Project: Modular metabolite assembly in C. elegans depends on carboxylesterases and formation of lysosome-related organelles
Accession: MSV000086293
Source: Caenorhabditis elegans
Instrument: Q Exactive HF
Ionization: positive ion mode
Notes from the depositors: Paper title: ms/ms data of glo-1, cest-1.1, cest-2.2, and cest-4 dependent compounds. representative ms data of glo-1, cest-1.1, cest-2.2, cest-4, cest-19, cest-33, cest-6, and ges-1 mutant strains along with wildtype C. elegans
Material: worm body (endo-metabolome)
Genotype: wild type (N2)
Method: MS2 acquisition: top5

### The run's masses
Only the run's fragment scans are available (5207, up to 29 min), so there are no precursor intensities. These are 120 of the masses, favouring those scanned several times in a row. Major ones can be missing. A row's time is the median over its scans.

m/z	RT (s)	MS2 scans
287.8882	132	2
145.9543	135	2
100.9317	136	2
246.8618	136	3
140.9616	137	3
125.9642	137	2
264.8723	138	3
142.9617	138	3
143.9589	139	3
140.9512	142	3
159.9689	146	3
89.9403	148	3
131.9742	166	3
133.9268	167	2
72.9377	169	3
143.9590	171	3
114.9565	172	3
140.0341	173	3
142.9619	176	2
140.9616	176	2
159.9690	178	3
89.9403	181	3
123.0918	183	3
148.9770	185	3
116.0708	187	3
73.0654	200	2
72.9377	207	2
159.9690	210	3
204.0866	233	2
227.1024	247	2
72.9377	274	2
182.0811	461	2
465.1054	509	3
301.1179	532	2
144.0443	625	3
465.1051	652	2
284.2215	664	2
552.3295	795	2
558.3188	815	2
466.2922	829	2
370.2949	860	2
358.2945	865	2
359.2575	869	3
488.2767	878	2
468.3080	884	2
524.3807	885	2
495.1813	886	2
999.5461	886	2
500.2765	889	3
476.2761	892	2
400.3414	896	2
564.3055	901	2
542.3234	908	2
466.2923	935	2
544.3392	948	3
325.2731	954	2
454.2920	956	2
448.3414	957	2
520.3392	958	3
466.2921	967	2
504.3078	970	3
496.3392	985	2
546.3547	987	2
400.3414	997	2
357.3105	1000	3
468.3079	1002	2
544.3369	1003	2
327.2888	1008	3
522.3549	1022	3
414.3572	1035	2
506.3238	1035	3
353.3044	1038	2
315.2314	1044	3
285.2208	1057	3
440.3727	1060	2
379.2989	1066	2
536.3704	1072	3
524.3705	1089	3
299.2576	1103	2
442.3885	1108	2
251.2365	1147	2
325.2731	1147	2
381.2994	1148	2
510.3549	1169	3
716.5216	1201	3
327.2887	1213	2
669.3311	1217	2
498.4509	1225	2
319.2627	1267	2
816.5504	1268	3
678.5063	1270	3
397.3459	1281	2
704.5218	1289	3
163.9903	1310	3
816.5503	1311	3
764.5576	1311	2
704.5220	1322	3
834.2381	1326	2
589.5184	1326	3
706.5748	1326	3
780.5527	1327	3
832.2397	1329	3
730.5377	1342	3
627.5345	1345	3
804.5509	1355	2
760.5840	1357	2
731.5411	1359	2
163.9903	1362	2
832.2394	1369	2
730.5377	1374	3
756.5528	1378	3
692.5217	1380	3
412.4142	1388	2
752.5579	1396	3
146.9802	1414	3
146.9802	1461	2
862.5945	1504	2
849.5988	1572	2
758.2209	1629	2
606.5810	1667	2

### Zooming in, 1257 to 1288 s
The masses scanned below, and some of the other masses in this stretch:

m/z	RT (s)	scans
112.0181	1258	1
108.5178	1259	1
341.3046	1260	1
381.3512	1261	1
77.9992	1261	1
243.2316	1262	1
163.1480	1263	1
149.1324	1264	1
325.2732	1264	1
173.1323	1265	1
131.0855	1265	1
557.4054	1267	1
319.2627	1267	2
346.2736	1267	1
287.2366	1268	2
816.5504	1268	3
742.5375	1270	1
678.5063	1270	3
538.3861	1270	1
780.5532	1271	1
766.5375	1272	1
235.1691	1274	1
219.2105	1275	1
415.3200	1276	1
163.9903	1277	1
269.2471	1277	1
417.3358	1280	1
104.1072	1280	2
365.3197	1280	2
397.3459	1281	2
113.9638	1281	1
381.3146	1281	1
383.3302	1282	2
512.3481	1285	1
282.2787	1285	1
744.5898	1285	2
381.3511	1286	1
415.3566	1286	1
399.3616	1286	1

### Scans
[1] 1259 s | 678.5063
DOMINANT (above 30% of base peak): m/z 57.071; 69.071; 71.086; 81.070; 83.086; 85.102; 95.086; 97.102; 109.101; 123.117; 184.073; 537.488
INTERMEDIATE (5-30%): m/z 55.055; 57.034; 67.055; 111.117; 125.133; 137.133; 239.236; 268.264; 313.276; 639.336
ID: Ion formula C36H73NO8P+; adduct and structure open. Estimated probability 1.00. Class: Glycerophospholipids.
Fragment ions: 537.488: C34H65O4+ | 313.276: C19H37O3+ | 268.264: C17H34NO+ | 184.073: C5H15NO4P+ | 137.133: C10H17+ | 125.133: C9H17+ | 123.117: C9H15+ | 111.117: C8H15+ | 109.101: C8H13+ | 97.102: C7H13+ | 95.086: C7H11+ | 85.102: C6H13+ | 83.086: C6H11+ | 81.070: C6H9+ | 71.086: C5H11+ | 69.071: C5H9+ | 67.055: C5H7+ | 57.071: C4H9+ | 57.034: C3H5O+ | 55.055: C4H7+

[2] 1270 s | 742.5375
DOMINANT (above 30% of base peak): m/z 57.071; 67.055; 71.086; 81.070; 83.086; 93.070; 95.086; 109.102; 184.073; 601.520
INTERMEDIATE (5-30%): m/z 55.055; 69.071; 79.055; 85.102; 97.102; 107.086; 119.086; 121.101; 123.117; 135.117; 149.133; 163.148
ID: Ion formula C41H77NO8P+; adduct and structure open. Estimated probability 1.00.
Fragment ions: 601.520: C39H69O4+ | 184.073: C5H15NO4P+ | 163.148: C12H19+ | 149.133: C11H17+ | 135.117: C10H15+ | 123.117: C9H15+ | 121.101: C9H13+ | 119.086: C9H11+ | 109.102: C8H13+ | 107.086: C8H11+ | 97.102: C7H13+ | 95.086: C7H11+ | 93.070: C7H9+ | 85.102: C6H13+ | 83.086: C6H11+ | 81.070: C6H9+ | 79.055: C6H7+ | 71.086: C5H11+ | 69.071: C5H9+ | 67.055: C5H7+ | 57.071: C4H9+ | 55.055: C4H7+

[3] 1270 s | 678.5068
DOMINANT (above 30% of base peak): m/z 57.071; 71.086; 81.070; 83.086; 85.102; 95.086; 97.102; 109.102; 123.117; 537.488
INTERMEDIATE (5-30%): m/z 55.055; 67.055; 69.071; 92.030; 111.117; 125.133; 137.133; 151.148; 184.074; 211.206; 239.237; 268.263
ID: Ion formula C36H73NO8P+; adduct and structure open. Estimated probability 1.00.
Fragment ions: 537.488: C34H65O4+ | 239.237: C16H31O+ | 211.206: C14H27O+ | 184.074: C5H15NO4P+ | 151.148: C11H19+ | 137.133: C10H17+ | 125.133: C9H17+ | 123.117: C9H15+ | 111.117: C8H15+ | 109.102: C8H13+ | 97.102: C7H13+ | 95.086: C7H11+ | 85.102: C6H13+ | 83.086: C6H11+ | 81.070: C6H9+ | 71.086: C5H11+ | 69.071: C5H9+ | 67.055: C5H7+ | 57.071: C4H9+ | 55.055: C4H7+

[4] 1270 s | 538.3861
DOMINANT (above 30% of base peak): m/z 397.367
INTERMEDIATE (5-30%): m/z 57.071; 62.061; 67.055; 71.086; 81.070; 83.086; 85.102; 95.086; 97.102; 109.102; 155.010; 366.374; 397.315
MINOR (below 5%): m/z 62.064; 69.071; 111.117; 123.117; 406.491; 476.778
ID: Lipid: LPE 22:0 (C27H56NO7P, [M+H]+).
Fragment ions: 366.374: C24H48NO+ | 155.010: C3H8O5P+ | 123.117: C9H15+ | 111.117: C8H15+ | 109.102: C8H13+ | 97.102: C7H13+ | 95.086: C7H11+ | 85.102: C6H13+ | 83.086: C6H11+ | 81.070: C6H9+ | 71.086: C5H11+ | 67.055: C5H7+ | 62.061: C2H8NO+ | 57.071: C4H9+

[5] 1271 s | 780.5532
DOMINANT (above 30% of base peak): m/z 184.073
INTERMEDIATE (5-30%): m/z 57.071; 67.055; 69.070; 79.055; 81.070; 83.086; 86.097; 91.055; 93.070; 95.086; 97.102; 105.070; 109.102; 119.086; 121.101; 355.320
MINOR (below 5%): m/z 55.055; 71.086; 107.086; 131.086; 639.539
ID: Lipid: PC 36:5 (C44H78NO8P, [M+H]+). Sum composition; the individual chains are not resolved.
Fragment ions: 184.073: C5H15NO4P+ | 131.086: C10H11+ | 121.101: C9H13+ | 119.086: C9H11+ | 109.102: C8H13+ | 107.086: C8H11+ | 105.070: C8H9+ | 97.102: C7H13+ | 95.086: C7H11+ | 93.070: C7H9+ | 91.055: C7H7+ | 86.097: C5H12N+ | 83.086: C6H11+ | 81.070: C6H9+ | 79.055: C6H7+ | 71.086: C5H11+ | 69.070: C5H9+ | 67.055: C5H7+ | 57.071: C4H9+

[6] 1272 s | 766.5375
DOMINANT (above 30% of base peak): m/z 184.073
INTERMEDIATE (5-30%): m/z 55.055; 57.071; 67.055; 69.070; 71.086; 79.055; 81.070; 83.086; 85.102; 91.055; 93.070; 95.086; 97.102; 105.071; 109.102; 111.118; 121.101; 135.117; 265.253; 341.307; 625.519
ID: Ion formula C43H77NO8P+; adduct and structure open. Estimated probability 0.99.
Fragment ions: 341.307: C21H41O3+ | 265.253: C18H33O+ | 184.073: C5H15NO4P+ | 135.117: C10H15+ | 121.101: C9H13+ | 111.118: C8H15+ | 109.102: C8H13+ | 105.071: C8H9+ | 97.102: C7H13+ | 95.086: C7H11+ | 93.070: C7H9+ | 91.055: C7H7+ | 85.102: C6H13+ | 83.086: C6H11+ | 81.070: C6H9+ | 79.055: C6H7+ | 71.086: C5H11+ | 69.070: C5H9+ | 67.055: C5H7+ | 57.071: C4H9+ | 55.055: C4H7+

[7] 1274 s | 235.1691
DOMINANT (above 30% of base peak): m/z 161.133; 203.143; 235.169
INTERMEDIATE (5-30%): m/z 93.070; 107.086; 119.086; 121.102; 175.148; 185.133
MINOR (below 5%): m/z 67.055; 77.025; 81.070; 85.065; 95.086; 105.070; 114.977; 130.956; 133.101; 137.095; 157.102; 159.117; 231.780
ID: Ion formula C15H23O2+; adduct and structure open. Estimated probability 1.00.
Fragment ions: 235.169: precursor | 203.143: C14H19O+ (CH4O lost) | 185.133: C14H17+ | 175.148: C13H19+ (C2H4O2 lost) | 161.133: C12H17+ (C3H6O2 lost) | 159.117: C12H15+ (C3H8O2 lost) | 157.102: C12H13+ | 133.101: C10H13+ | 121.102: C9H13+ | 119.086: C9H11+ | 107.086: C8H11+ | 105.070: C8H9+ | 95.086: C7H11+ | 93.070: C7H9+ | 85.065: C5H9O+ | 81.070: C6H9+ | 67.055: C5H7+

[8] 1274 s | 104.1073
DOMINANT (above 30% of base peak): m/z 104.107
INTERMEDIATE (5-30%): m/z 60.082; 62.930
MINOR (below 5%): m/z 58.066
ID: Best structure, with high confidence: Choline, C[N+](C)(C)CCO (C5H14NO, [M]+). Estimated probability 0.92.
Fragment ions: 104.107: precursor | 60.082: C3H10N+ protonated trimethylamine | 58.066: C3H8N+ dimethyliminium
Structure candidates for C5H14NO [M]+, most likely first: Choline, C[N+](C)(C)CCO, p=0.92 | something else, p=0.08

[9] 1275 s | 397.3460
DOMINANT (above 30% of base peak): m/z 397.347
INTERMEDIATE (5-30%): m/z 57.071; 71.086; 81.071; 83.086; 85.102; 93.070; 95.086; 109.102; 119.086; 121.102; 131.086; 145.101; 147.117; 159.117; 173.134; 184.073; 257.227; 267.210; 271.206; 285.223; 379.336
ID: Ion formula C28H45O+; adduct and structure open. Estimated probability 1.00.
Fragment ions: 397.347: precursor | 379.336: C28H43+ (H2O lost) | 285.223: C20H29O+ | 271.206: C19H27O+ | 257.227: C19H29+ | 173.134: C13H17+ | 159.117: C12H15+ | 147.117: C11H15+ | 131.086: C10H11+ | 121.102: C9H13+ | 119.086: C9H11+ | 109.102: C8H13+ | 95.086: C7H11+ | 93.070: C7H9+ | 85.102: C6H13+ | 83.086: C6H11+ | 81.071: C6H9+ | 71.086: C5H11+ | 57.071: C4H9+

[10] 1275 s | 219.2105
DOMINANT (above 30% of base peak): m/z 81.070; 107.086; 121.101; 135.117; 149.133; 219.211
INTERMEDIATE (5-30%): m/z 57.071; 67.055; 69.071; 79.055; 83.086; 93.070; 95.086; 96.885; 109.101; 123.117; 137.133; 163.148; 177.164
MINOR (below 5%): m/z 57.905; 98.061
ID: Ion formula C16H27+; adduct and structure open. Estimated probability 1.00.
Fragment ions: 219.211: precursor | 177.164: C13H21+ (C3H6 lost) | 163.148: C12H19+ (C4H8 lost) | 149.133: C11H17+ (C5H10 lost) | 137.133: C10H17+ (C6H10 lost) | 135.117: C10H15+ (C6H12 lost) | 123.117: C9H15+ (C7H12 lost) | 121.101: C9H13+ (C7H14 lost) | 109.101: C8H13+ | 107.086: C8H11+ | 95.086: C7H11+ | 93.070: C7H9+ | 83.086: C6H11+ | 81.070: C6H9+ | 79.055: C6H7+ | 69.071: C5H9+ | 67.055: C5H7+ | 57.071: C4H9+

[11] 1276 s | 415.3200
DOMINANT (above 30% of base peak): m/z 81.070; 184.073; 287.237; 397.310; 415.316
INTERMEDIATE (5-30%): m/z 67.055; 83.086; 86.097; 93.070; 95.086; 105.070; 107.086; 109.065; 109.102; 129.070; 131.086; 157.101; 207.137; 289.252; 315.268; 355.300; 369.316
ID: Losses from the precursor: H2O to 397.310, CH2O2 to 369.316, C2H4O2 to 355.300. Small ions: 157.101 C12H13+, 131.086 C10H11+, 129.070 C10H9+, 109.102 C8H13+, 109.065 C7H9O+, 107.086 C8H11+, 105.070 C8H9+, 95.086 C7H11+, 93.070 C7H9+, 86.097 C5H12N+, 83.086 C6H11+, 81.070 C6H9+, 67.055 C5H7+. No formula scored well. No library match.

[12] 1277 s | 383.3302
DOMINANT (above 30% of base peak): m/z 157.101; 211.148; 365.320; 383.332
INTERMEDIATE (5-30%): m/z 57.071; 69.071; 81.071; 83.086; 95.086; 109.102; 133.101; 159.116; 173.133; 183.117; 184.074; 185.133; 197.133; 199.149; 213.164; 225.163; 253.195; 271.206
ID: Ion formula C27H43O+; adduct and structure open. Estimated probability 1.00.
Fragment ions: 383.332: precursor | 365.320: C27H41+ (H2O lost) | 271.206: C19H27O+ | 253.195: C19H25+ | 213.164: C16H21+ | 199.149: C15H19+ | 197.133: C15H17+ | 185.133: C14H17+ | 183.117: C14H15+ | 173.133: C13H17+ | 157.101: C12H13+ | 133.101: C10H13+ | 109.102: C8H13+ | 95.086: C7H11+ | 83.086: C6H11+ | 81.071: C6H9+ | 69.071: C5H9+ | 57.071: C4H9+
Structure candidates, most likely first: CC(C)CCCC(C)C1CC=C2C3=C(CCC21C)C1(C)CCC(O)CC1=CC3 as [M+H]+, p=0.08 | CC(C)CCCC(C)C1CCC2C3C(O)C=C4CC(O)CCC4(C)C3CC(O)C12C as [M+H-2H2O]+, p=0.06 | something else, p=0.86

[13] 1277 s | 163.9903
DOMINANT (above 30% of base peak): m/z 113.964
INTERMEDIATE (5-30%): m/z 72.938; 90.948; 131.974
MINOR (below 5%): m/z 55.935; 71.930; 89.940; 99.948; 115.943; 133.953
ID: Likely inorganic or metal-containing ion. Estimated probability 0.80.

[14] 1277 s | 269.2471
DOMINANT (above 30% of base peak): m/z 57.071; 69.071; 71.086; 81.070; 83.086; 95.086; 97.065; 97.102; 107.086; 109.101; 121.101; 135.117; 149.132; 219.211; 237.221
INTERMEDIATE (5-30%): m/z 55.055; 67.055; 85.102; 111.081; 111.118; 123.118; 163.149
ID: Ion C17H33O2+, likely [M+H]+ of C17H32O2; structure open. Estimated probability 0.76. Class: Fatty Acyls.
Fragment ions: 219.211: C16H27+ | 135.117: C10H15+ | 123.118: C9H15+ | 121.101: C9H13+ | 111.118: C8H15+ | 111.081: C7H11O+ | 109.101: C8H13+ | 107.086: C8H11+ | 97.102: C7H13+ | 97.065: C6H9O+ | 95.086: C7H11+ | 85.102: C6H13+ | 83.086: C6H11+ | 81.070: C6H9+ | 71.086: C5H11+ | 69.071: C5H9+ | 67.055: C5H7+ | 57.071: C4H9+ | 55.055: C4H7+

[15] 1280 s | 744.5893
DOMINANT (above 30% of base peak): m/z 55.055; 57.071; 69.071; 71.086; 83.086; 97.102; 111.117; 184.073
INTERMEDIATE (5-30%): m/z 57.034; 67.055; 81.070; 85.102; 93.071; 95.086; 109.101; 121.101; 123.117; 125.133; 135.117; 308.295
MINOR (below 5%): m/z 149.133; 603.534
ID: [M+H]+ of PC O-34:2, C42H82NO7P (rule-based lipid annotation).
Fragment ions: 184.073: C5H15NO4P+ | 135.117: C10H15+ | 125.133: C9H17+ | 123.117: C9H15+ | 121.101: C9H13+ | 111.117: C8H15+ | 109.101: C8H13+ | 97.102: C7H13+ | 95.086: C7H11+ | 93.071: C7H9+ | 85.102: C6H13+ | 83.086: C6H11+ | 81.070: C6H9+ | 71.086: C5H11+ | 69.071: C5H9+ | 67.055: C5H7+ | 57.071: C4H9+ | 57.034: C3H5O+ | 55.055: C4H7+

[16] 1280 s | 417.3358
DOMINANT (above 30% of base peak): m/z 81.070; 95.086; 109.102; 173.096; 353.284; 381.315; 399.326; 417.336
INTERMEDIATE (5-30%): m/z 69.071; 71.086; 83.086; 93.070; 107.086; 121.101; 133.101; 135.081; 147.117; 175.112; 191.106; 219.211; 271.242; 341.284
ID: Ion formula C27H45O3+; adduct and structure open. Estimated probability 1.00.
Fragment ions: 417.336: precursor | 399.326: C27H43O2+ (H2O lost) | 271.242: C20H31+ | 219.211: C16H27+ | 175.112: C12H15O+ | 173.096: C12H13O+ | 147.117: C11H15+ | 135.081: C9H11O+ | 133.101: C10H13+ | 121.101: C9H13+ | 109.102: C8H13+ | 107.086: C8H11+ | 95.086: C7H11+ | 93.070: C7H9+ | 83.086: C6H11+ | 81.070: C6H9+ | 71.086: C5H11+ | 69.071: C5H9+
Structure candidates for C27H44O3 [M+H]+, most likely first: Calcitriol, C=C1C(=CC=C2CCCC3(C)C2CCC3C(C)CCCC(C)(C)O)CC(O)CC1O, p=0.07 | C=C1CCC(O)C(O)C1=CC=C1CCCC2(C)C1CCC2C(C)CCCC(C)(C)O, p=0.05 | Tacalcitol, C=C1C(=CC=C2CCCC3(C)C2CCC3C(C)CCC(O)C(C)C)CC(O)CC1O, p=0.04 | something else, p=0.84

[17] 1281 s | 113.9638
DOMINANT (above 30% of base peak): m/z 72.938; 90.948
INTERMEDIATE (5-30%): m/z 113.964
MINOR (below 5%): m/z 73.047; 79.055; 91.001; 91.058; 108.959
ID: Probably not a sample metabolite as such: iron adduct ion, FeC2H4NO+. Estimated probability 0.97.

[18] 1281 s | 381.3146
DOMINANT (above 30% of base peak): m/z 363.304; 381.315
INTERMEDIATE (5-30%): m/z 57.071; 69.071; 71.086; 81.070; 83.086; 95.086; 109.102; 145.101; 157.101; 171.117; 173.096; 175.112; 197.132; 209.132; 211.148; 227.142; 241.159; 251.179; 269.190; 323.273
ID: Ion C27H41O+, likely [M+H-2H2O]+ of C27H44O3; structure open. Estimated probability 0.72.
Fragment ions: 381.315: precursor | 241.159: C17H21O+ | 211.148: C16H19+ | 209.132: C16H17+ | 197.132: C15H17+ | 175.112: C12H15O+ | 173.096: C12H13O+ | 171.117: C13H15+ | 157.101: C12H13+ | 145.101: C11H13+ | 109.102: C8H13+ | 95.086: C7H11+ | 83.086: C6H11+ | 81.070: C6H9+ | 71.086: C5H11+ | 69.071: C5H9+ | 57.071: C4H9+
Structure candidates for C27H44O3 [M+H-2H2O]+, most likely first: Calcitriol, C=C1C(=CC=C2CCCC3(C)C2CCC3C(C)CCCC(C)(C)O)CC(O)CC1O, p=0.09 | CC(CCCC(C)(C)O)C1CCC2C3=CC=C4CC(O)CC(O)C4(C)C3CCC21C, p=0.07 | DHCEO, CC(C)CCCC(C)C1CCC2C3=CC(=O)C4(O)CC(O)CCC4(C)C3CCC21C, p=0.04 | something else, p=0.80

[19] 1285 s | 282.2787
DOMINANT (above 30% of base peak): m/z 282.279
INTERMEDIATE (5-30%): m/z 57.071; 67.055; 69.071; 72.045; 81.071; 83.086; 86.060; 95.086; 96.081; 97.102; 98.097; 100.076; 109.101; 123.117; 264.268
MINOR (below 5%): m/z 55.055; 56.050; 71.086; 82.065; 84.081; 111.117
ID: Ion formula C18H36NO+; adduct and structure open. Estimated probability 1.00.
Fragment ions: 282.279: precursor | 123.117: C9H15+ | 111.117: C8H15+ | 109.101: C8H13+ | 100.076: C5H10NO+ | 98.097: C6H12N+ | 97.102: C7H13+ | 96.081: C6H10N+ | 95.086: C7H11+ | 86.060: C4H8NO+ | 84.081: C5H10N+ | 83.086: C6H11+ | 82.065: C5H8N+ | 81.071: C6H9+ | 72.045: C3H6NO+ | 71.086: C5H11+ | 69.071: C5H9+ | 67.055: C5H7+ | 57.071: C4H9+ | 56.050: C3H6N+ | 55.055: C4H7+

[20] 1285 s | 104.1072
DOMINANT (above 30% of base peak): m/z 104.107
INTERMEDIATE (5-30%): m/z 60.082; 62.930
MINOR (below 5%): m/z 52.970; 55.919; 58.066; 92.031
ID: Best structure, with high confidence: Choline, C[N+](C)(C)CCO (C5H14NO, [M]+). Estimated probability 0.92.
Fragment ions: 104.107: precursor | 60.082: C3H10N+ protonated trimethylamine | 58.066: C3H8N+ dimethyliminium
Structure candidates for C5H14NO [M]+, most likely first: Choline, C[N+](C)(C)CCO, p=0.92 | something else, p=0.08

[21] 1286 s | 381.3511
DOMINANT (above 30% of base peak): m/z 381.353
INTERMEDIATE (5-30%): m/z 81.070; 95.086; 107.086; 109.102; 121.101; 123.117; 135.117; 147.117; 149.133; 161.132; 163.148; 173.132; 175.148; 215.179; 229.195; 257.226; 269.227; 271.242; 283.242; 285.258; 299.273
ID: Ion formula C28H45+; adduct and structure open. Estimated probability 0.98.
Fragment ions: 381.353: precursor | 299.273: C22H35+ (C6H10 lost) | 285.258: C21H33+ (C7H12 lost) | 269.227: C20H29+ | 215.179: C16H23+ | 175.148: C13H19+ | 173.132: C13H17+ | 163.148: C12H19+ | 161.132: C12H17+ | 149.133: C11H17+ | 147.117: C11H15+ | 135.117: C10H15+ | 123.117: C9H15+ | 121.101: C9H13+ | 109.102: C8H13+ | 107.086: C8H11+ | 95.086: C7H11+ | 81.070: C6H9+

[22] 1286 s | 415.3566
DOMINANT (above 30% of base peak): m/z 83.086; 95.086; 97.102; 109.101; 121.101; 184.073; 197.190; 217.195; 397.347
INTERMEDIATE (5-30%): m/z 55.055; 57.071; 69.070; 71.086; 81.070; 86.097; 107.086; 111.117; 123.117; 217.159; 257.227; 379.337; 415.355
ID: Losses from the precursor: 2 H2O to 379.337. Small ions: 123.117 C9H15+, 121.101 C9H13+, 111.117 C8H15+, 109.101 C8H13+, 107.086 C8H11+, 97.102 C7H13+, 95.086 C7H11+, 86.097 C5H12N+, 83.086 C6H11+, 81.070 C6H9+, 71.086 C5H11+, 69.070 C5H9+, 55.055 C4H7+. No formula scored well. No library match.

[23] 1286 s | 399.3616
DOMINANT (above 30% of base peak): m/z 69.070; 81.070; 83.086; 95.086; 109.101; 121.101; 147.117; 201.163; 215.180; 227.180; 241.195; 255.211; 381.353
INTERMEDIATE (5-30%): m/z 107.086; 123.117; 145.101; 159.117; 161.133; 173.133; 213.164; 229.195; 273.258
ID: Level 3: related to the [M+H-H2O]+ ion of 22R-hydroxycholesterol (LMST01010086), CC(C)CCC(O)C(C)C1CCC2C3CC=C4CC(O)CCC4(C)C3CCC12C, with +CH2 (+14.0157 Da). Ion formula C28H47O+. Suggests one more CH2 (methylated form or homolog). The scaffold is a hypothesis.
Fragment ions: 381.353: C28H45+ (H2O lost) | 255.211: C19H27+ | 241.195: C18H25+ | 229.195: C17H25+ | 227.180: C17H23+ | 215.180: C16H23+ | 213.164: C16H21+ | 173.133: C13H17+ | 161.133: C12H17+ | 159.117: C12H15+ | 147.117: C11H15+ | 145.101: C11H13+ | 123.117: C9H15+ | 121.101: C9H13+ | 109.101: C8H13+ | 107.086: C8H11+ | 95.086: C7H11+ | 83.086: C6H11+ | 81.070: C6H9+ | 69.070: C5H9+

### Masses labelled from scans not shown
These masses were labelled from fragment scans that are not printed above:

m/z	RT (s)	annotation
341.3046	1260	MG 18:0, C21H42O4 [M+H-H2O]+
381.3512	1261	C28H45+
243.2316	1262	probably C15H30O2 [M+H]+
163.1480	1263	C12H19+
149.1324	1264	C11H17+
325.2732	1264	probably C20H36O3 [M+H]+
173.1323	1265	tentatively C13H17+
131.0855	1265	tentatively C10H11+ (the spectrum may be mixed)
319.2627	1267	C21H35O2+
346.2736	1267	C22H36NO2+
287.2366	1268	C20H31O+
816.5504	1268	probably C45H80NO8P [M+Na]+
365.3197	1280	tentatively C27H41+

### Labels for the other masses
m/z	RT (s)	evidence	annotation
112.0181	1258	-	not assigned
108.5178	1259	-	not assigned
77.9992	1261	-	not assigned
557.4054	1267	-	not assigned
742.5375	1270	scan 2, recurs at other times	C41H77NO8P+ (perhaps background, or a peak's tail)
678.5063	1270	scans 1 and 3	C36H73NO8P+
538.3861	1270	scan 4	LPE 22:0, C27H56NO7P [M+H]+
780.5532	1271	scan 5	PC 36:5, C44H78NO8P [M+H]+
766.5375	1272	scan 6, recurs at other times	C43H77NO8P+ (perhaps background, or a peak's tail)
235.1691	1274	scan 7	C15H23O2+
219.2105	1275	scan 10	C16H27+
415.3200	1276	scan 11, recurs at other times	not assigned (perhaps background, or a peak's tail)
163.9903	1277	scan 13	probably an inorganic or metal-containing ion
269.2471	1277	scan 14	probably C17H32O2 [M+H]+
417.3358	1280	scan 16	C27H45O3+
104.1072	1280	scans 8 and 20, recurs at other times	Choline, C5H14NO [M]+ (perhaps background, or a peak's tail)
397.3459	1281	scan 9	C28H45O+
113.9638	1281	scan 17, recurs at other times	probably an iron adduct ion (perhaps background, or a peak's tail)
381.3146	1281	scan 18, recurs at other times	probably C27H44O3 [M+H-2H2O]+ (perhaps background, or a peak's tail)
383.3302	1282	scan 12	C27H43O+
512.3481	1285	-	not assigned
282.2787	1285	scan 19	C18H36NO+
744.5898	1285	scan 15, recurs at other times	PC O-34:2, C42H82NO7P [M+H]+ (perhaps background, or a peak's tail)
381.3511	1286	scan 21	C28H45+
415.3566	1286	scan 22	not assigned
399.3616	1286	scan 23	C28H47O+